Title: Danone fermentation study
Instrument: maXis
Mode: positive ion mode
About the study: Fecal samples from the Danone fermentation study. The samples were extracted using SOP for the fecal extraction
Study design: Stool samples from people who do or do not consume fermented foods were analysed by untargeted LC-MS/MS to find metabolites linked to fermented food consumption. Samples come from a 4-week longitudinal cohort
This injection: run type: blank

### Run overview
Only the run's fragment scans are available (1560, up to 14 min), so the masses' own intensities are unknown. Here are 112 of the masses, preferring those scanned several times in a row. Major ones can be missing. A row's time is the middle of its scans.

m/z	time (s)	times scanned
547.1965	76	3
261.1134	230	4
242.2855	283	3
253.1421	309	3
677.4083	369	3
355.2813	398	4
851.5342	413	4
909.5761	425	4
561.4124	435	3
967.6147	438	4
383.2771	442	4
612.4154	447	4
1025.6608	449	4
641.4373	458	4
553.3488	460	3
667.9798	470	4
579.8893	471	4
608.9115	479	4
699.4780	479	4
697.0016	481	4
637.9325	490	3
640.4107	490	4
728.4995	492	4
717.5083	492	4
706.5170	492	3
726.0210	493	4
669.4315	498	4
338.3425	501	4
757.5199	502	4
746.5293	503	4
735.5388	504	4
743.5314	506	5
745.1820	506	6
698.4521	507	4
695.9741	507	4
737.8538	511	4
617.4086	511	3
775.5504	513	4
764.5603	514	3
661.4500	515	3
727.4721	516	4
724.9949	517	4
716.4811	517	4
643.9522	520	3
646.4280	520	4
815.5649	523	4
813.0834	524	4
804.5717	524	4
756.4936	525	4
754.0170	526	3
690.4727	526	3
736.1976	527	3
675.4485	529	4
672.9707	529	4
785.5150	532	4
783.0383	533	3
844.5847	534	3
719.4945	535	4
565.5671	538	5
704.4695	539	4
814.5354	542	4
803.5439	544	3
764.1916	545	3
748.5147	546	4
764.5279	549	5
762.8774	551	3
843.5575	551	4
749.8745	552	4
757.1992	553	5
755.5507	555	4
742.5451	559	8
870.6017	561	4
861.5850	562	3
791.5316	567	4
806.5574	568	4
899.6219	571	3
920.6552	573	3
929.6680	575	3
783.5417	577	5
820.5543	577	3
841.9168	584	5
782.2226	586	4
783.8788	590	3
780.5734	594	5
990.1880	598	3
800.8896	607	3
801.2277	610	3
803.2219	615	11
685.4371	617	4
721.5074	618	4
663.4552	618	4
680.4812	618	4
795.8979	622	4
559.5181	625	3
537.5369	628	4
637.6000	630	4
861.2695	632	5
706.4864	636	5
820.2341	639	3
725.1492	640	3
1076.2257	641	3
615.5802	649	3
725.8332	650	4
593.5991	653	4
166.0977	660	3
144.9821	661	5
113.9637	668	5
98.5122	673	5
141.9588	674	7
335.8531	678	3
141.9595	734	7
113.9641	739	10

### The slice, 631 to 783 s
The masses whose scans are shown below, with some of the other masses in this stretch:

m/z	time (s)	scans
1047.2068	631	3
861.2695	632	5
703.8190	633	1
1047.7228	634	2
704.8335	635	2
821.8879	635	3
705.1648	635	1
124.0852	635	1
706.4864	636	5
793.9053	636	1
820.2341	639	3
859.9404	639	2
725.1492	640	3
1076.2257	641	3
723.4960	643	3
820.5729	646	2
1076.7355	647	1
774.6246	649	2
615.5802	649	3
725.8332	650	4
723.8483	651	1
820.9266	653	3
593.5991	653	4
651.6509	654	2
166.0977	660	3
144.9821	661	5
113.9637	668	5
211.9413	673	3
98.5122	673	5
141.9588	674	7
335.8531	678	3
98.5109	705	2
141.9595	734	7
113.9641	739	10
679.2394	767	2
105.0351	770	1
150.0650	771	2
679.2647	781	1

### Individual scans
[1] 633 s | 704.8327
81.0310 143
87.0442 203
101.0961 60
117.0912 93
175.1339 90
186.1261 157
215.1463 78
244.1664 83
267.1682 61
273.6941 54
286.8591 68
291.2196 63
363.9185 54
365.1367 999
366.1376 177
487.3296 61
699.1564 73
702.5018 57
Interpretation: By mass alone: 117.0912 C6H13O2+, 101.0961 C6H13O+, 87.0442 C4H7O2+.

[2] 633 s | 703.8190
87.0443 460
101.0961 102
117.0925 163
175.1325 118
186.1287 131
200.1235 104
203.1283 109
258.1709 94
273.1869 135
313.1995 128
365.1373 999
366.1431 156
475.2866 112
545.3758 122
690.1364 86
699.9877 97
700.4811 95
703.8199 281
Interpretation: By mass alone: 101.0961 C6H13O+, 87.0443 C4H7O2+.

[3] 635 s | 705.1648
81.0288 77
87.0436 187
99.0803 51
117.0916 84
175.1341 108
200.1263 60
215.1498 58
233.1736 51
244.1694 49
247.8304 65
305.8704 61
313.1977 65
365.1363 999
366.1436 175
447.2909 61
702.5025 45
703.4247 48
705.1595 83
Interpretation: By mass alone: 117.0916 C6H13O2+, 87.0436 C4H7O2+.

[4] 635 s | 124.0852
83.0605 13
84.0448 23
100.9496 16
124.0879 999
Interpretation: Tentative composition C6H10N3+.

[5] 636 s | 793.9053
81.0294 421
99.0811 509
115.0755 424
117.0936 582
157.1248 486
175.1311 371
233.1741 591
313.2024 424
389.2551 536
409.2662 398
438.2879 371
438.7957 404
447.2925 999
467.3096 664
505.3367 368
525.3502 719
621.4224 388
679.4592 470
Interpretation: By mass alone: 115.0755 C6H11O2+, 99.0811 C6H11O+.

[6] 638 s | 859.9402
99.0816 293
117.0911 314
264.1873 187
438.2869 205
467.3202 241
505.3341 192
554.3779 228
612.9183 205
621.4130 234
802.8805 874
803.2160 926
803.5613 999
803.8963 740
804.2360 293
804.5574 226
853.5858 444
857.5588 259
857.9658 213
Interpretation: By mass alone: 117.0911 C6H13O2+.

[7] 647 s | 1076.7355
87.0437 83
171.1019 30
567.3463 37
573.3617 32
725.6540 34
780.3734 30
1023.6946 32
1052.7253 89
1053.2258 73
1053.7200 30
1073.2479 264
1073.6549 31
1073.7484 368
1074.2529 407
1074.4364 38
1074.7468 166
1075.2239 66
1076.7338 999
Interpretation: By mass alone: 171.1019 C9H15O3+, 87.0437 C4H7O2+.

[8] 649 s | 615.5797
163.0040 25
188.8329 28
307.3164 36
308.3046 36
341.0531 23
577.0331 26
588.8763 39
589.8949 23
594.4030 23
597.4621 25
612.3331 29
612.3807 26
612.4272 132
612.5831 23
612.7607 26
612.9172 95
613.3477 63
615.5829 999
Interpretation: Tentative composition C38H76N2NaO2+. This ion alone may not settle the call.

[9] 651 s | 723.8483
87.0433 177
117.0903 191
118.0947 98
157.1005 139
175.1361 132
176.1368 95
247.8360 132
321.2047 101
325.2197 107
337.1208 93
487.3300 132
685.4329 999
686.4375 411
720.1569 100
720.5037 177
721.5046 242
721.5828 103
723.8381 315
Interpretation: By mass alone: 157.1005 C12H13+, 87.0433 C4H7O2+.

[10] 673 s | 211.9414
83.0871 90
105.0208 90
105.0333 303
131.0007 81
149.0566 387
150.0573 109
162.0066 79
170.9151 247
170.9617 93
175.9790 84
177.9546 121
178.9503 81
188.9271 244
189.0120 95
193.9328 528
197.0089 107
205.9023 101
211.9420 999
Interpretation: Tentative composition C3H3NO6PS+. A better scan would help confirm this.

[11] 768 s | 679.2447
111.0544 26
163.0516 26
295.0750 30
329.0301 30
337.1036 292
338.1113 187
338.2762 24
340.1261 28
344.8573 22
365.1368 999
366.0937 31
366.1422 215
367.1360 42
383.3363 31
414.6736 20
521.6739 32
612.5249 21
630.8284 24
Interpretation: Tentative composition C35H35N8O5S+. A better scan would help confirm this.
Assigned peaks:
367.1360: C22H23O3S+
Candidates for C35H34N8O5S [M+H]+, with the chance of each:
[C-]#[N+]C(=Cc1cc2c(s1)-c1ccc(N(C)CCOC(=O)NCc3ccc(COc4nc(N)nc5nc[nH]c45)cc3)cc1C2(C)C)C(=O)OC: 0.13
COC(=O)C(C#N)=Cc1cc2c(s1)-c1ccc(N(C)CCOC(=O)NCc3ccc(COc4nc(N)nc5nc[nH]c45)cc3)cc1C2(C)C: 0.05
none of these: 0.82

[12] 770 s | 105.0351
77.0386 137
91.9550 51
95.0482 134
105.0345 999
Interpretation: The ion is C7H5O+.

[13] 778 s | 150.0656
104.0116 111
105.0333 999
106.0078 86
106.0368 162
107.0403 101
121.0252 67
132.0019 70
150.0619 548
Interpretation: The ion is C7H8N3O+. A better scan would help confirm this.

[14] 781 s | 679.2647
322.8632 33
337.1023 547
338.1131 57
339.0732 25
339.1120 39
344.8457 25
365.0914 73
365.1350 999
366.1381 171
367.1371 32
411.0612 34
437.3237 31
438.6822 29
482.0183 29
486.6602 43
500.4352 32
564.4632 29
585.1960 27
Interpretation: Unknown.

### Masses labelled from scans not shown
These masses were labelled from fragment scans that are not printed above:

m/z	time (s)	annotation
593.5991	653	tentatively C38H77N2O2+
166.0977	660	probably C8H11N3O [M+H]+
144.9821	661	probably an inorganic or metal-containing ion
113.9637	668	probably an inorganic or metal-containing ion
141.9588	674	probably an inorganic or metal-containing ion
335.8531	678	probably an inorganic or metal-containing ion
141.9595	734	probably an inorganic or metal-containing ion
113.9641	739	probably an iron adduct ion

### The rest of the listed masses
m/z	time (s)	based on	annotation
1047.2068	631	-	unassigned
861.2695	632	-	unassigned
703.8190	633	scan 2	unassigned
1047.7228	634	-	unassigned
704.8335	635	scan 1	unassigned
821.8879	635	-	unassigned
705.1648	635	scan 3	unassigned
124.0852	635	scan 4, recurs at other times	tentatively C6H10N3+ (perhaps background, or a peak's tail)
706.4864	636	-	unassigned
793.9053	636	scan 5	unassigned
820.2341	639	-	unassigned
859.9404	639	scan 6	unassigned
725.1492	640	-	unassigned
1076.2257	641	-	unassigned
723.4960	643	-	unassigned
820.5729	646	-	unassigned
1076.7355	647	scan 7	unassigned
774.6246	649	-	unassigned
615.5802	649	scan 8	tentatively C38H76N2NaO2+
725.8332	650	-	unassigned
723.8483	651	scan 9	unassigned
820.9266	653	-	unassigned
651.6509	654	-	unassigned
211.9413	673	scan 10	tentatively C3H3NO6PS+
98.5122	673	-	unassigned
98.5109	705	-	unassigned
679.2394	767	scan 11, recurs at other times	tentatively C35H35N8O5S+ (perhaps background, or a peak's tail)
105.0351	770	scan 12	probably C7H5O+
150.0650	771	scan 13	probably C7H8N3O+
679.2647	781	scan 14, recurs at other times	unassigned (perhaps background, or a peak's tail)